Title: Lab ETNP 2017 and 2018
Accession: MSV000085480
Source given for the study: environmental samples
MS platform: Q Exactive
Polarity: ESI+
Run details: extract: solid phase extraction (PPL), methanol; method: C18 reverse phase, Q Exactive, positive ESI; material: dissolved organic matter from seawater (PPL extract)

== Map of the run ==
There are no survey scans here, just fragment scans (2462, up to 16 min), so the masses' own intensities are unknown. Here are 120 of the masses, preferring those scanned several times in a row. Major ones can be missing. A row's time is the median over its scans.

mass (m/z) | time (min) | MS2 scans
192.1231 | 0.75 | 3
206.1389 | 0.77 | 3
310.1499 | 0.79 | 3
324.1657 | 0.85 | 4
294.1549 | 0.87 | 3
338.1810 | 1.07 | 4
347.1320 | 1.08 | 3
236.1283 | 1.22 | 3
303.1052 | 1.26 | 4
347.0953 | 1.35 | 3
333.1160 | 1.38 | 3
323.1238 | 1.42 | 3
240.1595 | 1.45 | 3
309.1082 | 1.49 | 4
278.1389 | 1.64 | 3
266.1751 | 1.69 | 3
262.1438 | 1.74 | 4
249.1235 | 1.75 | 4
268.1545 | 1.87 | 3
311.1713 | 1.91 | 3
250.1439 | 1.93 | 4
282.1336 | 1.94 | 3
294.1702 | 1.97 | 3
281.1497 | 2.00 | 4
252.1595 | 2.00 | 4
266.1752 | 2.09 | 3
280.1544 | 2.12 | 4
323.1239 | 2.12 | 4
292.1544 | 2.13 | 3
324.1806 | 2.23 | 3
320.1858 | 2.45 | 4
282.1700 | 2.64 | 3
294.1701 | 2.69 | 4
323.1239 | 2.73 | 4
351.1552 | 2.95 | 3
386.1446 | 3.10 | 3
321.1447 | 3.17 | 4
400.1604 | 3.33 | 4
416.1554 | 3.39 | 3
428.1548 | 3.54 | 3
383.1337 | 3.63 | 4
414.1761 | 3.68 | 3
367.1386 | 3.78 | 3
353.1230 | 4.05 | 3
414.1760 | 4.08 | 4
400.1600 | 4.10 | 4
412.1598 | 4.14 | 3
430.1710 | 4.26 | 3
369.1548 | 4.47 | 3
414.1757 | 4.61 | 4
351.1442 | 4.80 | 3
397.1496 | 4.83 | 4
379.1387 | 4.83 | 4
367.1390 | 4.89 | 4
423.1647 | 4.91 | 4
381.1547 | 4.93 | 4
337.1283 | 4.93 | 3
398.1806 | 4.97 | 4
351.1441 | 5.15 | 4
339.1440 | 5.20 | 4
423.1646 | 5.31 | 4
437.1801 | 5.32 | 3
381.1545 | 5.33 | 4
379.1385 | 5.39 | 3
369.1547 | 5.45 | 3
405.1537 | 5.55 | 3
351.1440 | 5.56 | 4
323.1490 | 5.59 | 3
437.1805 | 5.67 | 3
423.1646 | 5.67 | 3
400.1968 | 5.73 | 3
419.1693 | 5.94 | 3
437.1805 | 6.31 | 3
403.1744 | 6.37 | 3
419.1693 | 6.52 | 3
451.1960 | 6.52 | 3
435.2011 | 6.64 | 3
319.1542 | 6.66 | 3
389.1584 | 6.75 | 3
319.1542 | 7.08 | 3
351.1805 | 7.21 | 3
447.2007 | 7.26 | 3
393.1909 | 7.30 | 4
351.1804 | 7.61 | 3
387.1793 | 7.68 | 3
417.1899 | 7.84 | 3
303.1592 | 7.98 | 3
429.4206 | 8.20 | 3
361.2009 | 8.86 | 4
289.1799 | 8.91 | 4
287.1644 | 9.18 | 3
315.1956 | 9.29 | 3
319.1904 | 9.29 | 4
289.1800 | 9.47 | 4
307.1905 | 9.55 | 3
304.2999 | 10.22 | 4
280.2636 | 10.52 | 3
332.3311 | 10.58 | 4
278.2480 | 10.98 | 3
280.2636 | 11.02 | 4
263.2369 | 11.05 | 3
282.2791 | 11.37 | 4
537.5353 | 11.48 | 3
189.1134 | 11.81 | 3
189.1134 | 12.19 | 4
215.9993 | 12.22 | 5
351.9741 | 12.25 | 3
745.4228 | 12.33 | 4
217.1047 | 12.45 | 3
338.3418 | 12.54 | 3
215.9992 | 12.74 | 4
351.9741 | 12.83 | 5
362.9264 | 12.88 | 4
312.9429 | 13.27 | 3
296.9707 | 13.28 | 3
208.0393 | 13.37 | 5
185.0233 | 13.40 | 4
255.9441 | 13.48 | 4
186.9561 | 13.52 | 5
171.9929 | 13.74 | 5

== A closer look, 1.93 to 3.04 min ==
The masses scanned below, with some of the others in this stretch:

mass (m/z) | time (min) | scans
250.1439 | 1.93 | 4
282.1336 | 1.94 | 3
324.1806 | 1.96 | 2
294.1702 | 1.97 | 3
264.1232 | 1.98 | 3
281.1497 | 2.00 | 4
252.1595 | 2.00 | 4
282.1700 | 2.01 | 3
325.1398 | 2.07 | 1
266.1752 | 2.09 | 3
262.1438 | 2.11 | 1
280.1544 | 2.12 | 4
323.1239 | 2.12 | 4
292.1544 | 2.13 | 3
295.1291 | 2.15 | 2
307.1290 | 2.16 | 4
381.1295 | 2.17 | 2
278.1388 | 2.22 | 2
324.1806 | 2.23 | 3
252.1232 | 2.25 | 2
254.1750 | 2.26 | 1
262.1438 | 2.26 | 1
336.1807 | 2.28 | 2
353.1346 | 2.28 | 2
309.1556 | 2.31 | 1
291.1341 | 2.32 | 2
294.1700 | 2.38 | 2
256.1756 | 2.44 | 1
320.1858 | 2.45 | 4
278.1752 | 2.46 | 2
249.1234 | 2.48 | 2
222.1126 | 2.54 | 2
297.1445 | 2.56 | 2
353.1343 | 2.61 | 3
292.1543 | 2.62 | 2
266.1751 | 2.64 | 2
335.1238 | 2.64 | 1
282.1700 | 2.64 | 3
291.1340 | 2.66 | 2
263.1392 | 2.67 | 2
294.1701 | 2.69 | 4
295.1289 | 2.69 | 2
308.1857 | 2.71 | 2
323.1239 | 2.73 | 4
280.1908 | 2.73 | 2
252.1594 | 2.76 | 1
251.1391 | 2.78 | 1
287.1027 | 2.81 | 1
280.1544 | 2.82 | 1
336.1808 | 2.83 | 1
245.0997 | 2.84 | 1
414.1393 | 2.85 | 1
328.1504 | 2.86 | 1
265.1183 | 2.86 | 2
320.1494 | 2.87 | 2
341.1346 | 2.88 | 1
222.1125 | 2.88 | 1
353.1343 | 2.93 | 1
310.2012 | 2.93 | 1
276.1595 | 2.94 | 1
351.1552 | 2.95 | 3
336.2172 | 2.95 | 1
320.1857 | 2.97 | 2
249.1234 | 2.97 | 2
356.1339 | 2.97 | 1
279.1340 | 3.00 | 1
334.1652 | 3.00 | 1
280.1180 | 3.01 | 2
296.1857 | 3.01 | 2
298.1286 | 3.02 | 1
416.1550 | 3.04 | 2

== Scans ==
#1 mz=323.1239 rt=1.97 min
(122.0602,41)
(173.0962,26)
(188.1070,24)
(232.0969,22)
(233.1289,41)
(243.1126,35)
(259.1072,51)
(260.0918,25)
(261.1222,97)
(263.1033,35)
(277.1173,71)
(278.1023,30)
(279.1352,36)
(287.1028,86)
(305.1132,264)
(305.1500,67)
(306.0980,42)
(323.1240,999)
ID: Fragments: 305.1132 C15H17N2O5+, 287.1028 C15H15N2O4+. The ion is C15H19N2O6+.

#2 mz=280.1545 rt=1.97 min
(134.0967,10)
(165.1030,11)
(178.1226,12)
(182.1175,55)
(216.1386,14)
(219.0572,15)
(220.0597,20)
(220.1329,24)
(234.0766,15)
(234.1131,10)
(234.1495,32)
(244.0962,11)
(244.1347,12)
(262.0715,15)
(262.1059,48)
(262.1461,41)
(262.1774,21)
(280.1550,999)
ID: Assigned product ions: 234.1495 C14H20NO2+, 182.1175 C10H16NO2+. The ion is C15H22NO4+.

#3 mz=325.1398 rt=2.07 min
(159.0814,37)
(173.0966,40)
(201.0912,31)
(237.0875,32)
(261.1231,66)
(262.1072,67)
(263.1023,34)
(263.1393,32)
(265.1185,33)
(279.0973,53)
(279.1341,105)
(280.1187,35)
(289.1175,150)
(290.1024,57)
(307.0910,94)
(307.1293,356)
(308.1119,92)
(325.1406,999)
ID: Peaks explained: 307.1293 C15H19N2O5+, 289.1175 C15H17N2O4+, 279.1341 C14H19N2O4+, 262.1072 C14H16NO4+. The ion is C15H21N2O6+.

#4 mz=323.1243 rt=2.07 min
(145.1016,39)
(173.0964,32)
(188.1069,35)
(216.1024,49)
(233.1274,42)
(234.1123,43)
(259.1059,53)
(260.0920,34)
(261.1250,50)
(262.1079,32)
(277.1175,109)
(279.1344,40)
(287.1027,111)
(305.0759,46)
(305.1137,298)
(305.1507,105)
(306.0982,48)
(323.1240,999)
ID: Assigned ions: 306.0982 C15H16NO6+, 305.1137 C15H17N2O5+, 287.1027 C15H15N2O4+, 216.1024 C13H14NO2+. The ion is C15H19N2O6+.

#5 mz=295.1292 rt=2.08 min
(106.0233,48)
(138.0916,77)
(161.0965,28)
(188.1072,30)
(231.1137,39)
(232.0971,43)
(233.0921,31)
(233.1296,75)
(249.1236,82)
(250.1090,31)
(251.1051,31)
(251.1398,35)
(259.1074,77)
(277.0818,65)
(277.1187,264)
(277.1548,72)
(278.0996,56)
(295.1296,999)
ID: Assigned product ions: 277.1187 C14H17N2O4+, 259.1074 C14H15N2O3+, 249.1236 C13H17N2O3+, 232.0971 C13H14NO3+, 231.1137 C13H15N2O2+, 138.0916 C8H12NO+. The ion is C14H19N2O5+.

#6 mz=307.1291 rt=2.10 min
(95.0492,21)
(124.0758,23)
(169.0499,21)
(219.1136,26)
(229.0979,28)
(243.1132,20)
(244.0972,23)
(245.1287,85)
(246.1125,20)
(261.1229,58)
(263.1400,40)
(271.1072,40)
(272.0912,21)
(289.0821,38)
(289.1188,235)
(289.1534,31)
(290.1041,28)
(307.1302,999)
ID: Fragment formulas: 289.1188 C15H17N2O4+, 271.1072 C15H15N2O3+, 263.1400 C14H19N2O3+, 261.1229 C14H17N2O3+, 245.1287 C14H17N2O2+, 229.0979 C13H13N2O2+. The ion is C15H19N2O5+.

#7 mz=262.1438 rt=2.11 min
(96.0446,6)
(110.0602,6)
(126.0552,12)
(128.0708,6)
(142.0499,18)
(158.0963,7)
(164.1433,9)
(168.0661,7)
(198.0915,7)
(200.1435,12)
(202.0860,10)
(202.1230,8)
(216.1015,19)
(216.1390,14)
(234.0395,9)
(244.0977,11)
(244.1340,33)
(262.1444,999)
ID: Peaks explained: 244.1340 C15H18NO2+, 216.1390 C14H18NO+, 216.1015 C13H14NO2+, 200.1435 C14H18N+, 142.0499 C6H8NO3+, 126.0552 C6H8NO2+. The ion is C15H20NO3+.

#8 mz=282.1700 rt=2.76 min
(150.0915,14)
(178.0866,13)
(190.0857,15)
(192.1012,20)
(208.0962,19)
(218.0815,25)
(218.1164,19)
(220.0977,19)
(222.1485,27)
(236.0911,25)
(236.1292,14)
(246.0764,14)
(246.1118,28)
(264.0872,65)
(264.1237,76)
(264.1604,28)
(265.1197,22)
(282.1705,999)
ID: Neutral losses: H2O to 264.1604, C2H6O to 236.1292, C2H4O2 to 222.1485. C15H24NO4+; most likely C15H23NO4 as [M+H]+. No structure assigned.

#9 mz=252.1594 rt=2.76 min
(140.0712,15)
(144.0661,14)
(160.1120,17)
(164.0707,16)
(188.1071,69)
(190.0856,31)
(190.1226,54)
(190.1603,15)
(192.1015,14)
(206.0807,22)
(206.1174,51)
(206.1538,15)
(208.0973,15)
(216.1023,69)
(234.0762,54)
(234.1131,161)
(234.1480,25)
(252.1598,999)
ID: Neutral losses: H2O to 234.1480, C2H6O to 206.1174. Assigned product ions: 206.1174 C12H16NO2+, 190.1226 C12H16NO+, 190.0856 C11H12NO2+, 188.1071 C12H14NO+. Best ion formula, uncertain: C14H22NO3+.

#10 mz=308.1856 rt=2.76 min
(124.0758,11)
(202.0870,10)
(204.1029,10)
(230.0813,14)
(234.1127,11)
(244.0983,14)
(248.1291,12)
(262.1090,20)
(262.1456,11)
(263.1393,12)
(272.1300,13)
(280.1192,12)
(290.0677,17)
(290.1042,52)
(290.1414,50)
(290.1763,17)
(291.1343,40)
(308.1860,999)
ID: Neutral losses: H2O to 290.1763. Best ion formula, uncertain: C17H26NO4+. This scan alone may not settle the call.

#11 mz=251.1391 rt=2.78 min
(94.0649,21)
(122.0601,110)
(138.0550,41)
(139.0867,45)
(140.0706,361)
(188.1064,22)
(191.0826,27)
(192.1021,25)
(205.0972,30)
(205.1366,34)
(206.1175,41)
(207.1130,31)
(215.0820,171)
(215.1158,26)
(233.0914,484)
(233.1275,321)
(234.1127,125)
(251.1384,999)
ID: Neutral losses: NH3 to 234.1127, H2O to 233.1275. Peaks explained: 234.1127 C13H16NO3+, 140.0706 C7H10NO2+, 122.0601 C7H8NO+. C13H19N2O3+; most likely C13H18N2O3 as [M+H]+. No structure assigned.

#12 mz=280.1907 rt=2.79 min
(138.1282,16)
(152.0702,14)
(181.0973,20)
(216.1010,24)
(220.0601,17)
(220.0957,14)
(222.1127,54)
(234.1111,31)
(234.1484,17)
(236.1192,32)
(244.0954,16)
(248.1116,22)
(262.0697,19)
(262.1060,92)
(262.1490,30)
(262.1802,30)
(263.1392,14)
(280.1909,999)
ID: Neutral losses: H2O to 262.1802, C2H6O to 234.1484. Best ion formula, uncertain: C16H26NO3+. This scan alone may not settle the call.

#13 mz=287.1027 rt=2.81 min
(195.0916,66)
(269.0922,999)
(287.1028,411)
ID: Peaks explained: 269.0922 C15H13N2O3+, 195.0916 C13H11N2+. The ion is C15H15N2O4+.

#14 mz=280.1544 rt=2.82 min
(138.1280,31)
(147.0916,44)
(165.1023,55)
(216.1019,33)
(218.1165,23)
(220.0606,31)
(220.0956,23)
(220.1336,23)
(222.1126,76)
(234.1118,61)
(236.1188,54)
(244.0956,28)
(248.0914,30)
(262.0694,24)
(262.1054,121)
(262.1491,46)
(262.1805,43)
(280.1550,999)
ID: Neutral losses: C2H6O to 234.1118, C2H4O2 to 220.1336. The ion is C15H22NO4+. This scan alone may not settle the call.

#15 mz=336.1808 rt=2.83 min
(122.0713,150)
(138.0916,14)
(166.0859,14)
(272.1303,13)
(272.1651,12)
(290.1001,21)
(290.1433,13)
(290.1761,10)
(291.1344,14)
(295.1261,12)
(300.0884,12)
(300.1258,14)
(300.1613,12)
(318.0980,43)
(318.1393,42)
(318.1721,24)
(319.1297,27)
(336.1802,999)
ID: Best ion formula, uncertain: C18H26NO5+. This scan alone may not settle the call.

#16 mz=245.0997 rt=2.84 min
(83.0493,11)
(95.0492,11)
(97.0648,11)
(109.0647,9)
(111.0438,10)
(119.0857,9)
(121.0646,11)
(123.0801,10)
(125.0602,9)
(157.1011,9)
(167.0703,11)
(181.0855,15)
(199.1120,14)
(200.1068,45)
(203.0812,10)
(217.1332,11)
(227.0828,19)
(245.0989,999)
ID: By mass alone: 123.0801 C8H11O+, 121.0646 C8H9O+, 119.0857 C9H11+, 95.0492 C6H7O+, 83.0493 C5H7O+.

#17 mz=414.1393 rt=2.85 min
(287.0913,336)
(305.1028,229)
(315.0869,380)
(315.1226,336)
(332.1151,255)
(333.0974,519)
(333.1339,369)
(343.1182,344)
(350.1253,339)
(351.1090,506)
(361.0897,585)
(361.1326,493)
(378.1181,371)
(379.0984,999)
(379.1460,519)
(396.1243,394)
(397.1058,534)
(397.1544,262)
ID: Neutral losses: 2 H2O to 378.1181. Peaks explained: 378.1181 C18H20NO8+, 333.0974 C17H17O7+, 315.0869 C17H15O6+, 305.1028 C16H17O6+, 287.0913 C16H15O5+. The ion is C18H24NO10+.

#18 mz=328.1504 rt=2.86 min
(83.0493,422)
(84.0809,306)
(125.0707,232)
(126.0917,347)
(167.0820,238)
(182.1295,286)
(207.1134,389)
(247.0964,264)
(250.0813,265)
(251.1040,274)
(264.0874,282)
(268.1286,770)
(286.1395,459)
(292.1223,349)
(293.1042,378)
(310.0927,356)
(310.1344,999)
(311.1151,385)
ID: Neutral losses: C2H2O to 286.1395, C2H4O2 to 268.1286, C8H13NO5 to 125.0707. By mass alone: 167.0820 C8H11N2O2+, 126.0917 C7H12NO+, 125.0707 C6H9N2O+, 84.0809 C5H10N+, 83.0493 C5H7O+.

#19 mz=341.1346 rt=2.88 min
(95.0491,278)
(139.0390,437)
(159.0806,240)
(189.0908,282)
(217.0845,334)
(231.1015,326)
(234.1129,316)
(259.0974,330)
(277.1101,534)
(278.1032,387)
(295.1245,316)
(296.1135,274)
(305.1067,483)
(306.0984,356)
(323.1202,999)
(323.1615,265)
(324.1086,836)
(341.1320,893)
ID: Neutral losses: NH3 to 324.1086, H2O + NH3 to 306.0984, CH3NO to 296.1135. Best ion formula, uncertain: C15H21N2O7+. This scan alone may not settle the call.

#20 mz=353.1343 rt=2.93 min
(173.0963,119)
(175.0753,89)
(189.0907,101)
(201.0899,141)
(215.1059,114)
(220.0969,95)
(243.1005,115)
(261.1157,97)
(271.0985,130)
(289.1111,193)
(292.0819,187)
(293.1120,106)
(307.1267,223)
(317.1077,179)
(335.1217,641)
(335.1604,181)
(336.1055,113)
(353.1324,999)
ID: Unknown.

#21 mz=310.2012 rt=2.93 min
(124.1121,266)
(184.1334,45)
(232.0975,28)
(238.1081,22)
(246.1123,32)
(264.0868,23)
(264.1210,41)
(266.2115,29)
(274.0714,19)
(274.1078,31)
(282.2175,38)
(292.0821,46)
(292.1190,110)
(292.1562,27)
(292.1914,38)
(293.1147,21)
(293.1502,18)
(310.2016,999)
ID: Neutral losses: H2O to 292.1914, CO2 to 266.2115. Best ion formula, uncertain: C17H28NO4+. This scan alone may not settle the call.

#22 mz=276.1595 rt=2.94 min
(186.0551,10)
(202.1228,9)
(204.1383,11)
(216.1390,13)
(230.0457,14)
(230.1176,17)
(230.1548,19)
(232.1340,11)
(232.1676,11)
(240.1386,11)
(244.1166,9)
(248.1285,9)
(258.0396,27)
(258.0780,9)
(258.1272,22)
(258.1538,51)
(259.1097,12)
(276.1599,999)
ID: Neutral losses: 2 H2O to 240.1386, CH2O2 to 230.1548, C2H6O to 230.1176, C2H4O2 to 216.1390. Assigned ions: 230.1548 C15H20NO+, 230.1176 C14H16NO2+. Best ion formula, uncertain: C16H22NO3+.

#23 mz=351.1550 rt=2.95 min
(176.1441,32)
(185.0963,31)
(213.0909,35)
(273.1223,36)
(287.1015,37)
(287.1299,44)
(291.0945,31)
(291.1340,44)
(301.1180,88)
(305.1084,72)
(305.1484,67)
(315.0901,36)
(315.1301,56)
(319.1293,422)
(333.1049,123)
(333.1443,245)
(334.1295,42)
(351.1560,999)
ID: Neutral losses: H2O to 333.1443, CH4O to 319.1293, C2H4O2 to 291.1340. Peaks explained: 333.1443 C17H21N2O5+, 319.1293 C16H19N2O5+, 301.1180 C16H17N2O4+. Best ion formula, uncertain: C17H23N2O6+.

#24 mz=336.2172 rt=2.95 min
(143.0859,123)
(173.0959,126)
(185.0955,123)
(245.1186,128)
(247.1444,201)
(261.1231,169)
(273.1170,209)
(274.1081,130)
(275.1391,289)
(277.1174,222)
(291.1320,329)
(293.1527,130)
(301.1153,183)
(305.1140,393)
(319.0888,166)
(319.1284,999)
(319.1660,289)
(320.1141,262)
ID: Best ion formula, uncertain: C19H30NO4+. The call may need more than this one scan. Some main peaks are unassigned, so the spectrum may be mixed.

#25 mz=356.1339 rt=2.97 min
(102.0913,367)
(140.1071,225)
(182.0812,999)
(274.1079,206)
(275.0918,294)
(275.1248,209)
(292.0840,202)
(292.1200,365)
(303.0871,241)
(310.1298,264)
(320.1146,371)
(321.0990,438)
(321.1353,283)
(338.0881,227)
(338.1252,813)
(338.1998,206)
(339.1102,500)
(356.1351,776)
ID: Neutral losses: CH2O2 to 310.1298. Fragment formulas: 182.0812 C9H12NO3+, 102.0913 C5H12NO+. The ion is C16H22NO8+.

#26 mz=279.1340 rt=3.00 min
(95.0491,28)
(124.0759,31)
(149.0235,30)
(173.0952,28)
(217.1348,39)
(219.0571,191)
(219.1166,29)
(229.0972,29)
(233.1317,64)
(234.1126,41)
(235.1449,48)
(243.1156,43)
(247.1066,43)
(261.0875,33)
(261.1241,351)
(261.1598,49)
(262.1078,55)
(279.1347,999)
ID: Neutral losses: NH3 to 262.1078, H2O to 261.1241, CO2 to 235.1449, CH3NO to 234.1126. Best ion formula, uncertain: C14H19N2O4+. This scan alone may not settle the call.

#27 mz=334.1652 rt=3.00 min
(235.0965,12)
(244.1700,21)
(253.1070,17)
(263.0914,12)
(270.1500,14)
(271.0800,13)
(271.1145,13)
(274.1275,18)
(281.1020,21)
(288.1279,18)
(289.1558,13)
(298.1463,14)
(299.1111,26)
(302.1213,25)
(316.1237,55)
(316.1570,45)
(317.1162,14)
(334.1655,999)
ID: Neutral losses: CH2O2 + H2O to 270.1500. Best ion formula, uncertain: C18H24NO5+. This scan alone may not settle the call.

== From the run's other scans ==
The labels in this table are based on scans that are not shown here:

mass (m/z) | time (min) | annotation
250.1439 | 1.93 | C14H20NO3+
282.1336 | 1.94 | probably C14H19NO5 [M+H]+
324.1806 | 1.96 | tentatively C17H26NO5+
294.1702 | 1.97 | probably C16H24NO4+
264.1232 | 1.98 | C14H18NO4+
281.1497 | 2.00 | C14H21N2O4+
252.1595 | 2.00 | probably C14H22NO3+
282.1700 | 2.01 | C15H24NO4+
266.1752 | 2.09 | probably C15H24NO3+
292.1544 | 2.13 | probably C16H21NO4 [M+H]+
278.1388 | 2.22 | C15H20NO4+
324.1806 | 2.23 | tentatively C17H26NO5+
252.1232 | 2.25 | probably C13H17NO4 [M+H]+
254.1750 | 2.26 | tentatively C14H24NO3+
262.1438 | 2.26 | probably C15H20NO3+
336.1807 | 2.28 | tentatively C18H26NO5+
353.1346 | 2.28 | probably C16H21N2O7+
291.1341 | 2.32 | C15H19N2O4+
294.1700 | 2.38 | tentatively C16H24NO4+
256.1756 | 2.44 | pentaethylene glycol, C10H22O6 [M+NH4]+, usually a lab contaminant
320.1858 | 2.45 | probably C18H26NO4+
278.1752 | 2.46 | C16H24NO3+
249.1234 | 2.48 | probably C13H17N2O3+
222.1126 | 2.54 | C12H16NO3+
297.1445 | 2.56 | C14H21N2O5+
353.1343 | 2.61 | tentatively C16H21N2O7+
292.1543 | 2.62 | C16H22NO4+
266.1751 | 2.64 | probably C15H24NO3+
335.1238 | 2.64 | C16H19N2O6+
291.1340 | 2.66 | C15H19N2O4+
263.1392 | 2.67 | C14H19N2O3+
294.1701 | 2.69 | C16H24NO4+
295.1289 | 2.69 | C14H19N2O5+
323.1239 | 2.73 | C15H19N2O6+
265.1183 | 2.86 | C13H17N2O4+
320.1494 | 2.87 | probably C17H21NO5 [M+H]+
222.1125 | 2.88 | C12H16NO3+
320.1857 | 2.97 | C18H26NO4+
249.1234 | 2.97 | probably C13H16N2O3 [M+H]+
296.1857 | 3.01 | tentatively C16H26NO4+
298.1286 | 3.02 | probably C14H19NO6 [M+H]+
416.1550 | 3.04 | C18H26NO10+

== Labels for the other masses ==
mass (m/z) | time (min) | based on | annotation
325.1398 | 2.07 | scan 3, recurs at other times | C15H21N2O6+ (perhaps background, or a peak's tail)
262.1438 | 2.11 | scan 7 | C15H20NO3+
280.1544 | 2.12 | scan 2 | C15H22NO4+
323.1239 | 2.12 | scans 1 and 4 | C15H19N2O6+
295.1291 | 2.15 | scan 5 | C14H19N2O5+
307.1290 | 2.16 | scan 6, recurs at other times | C15H19N2O5+ (perhaps background, or a peak's tail)
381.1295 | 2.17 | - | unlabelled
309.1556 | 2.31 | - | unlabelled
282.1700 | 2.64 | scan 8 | probably C15H23NO4 [M+H]+
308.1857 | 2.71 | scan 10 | tentatively C17H26NO4+
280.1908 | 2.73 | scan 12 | tentatively C16H26NO3+
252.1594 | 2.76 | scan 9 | tentatively C14H22NO3+
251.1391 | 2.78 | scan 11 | probably C13H18N2O3 [M+H]+
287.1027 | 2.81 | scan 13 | C15H15N2O4+
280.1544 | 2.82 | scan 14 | probably C15H22NO4+
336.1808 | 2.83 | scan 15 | tentatively C18H26NO5+
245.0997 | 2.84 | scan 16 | unlabelled
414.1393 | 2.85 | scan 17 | probably C18H24NO10+
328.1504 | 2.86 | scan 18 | unlabelled
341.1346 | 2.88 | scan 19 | tentatively C15H21N2O7+
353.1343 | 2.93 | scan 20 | unlabelled
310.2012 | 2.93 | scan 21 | tentatively C17H28NO4+
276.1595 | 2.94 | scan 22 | tentatively C16H22NO3+
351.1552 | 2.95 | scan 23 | tentatively C17H23N2O6+
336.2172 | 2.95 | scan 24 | tentatively C19H30NO4+ (the spectrum may be mixed)
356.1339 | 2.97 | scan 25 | probably C16H22NO8+
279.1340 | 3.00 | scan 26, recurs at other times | tentatively C14H19N2O4+ (perhaps background, or a peak's tail)
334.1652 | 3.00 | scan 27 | tentatively C18H24NO5+
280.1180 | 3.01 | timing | probably [M+H-H2O]+ of the molecule that gives 298.1286 (C14H19NO6)

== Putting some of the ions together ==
- At 3.02 min, 2 masses probably come from one molecule, C14H19NO6: 298.1286 [M+H]+ and 280.1180 [M+H-H2O]+.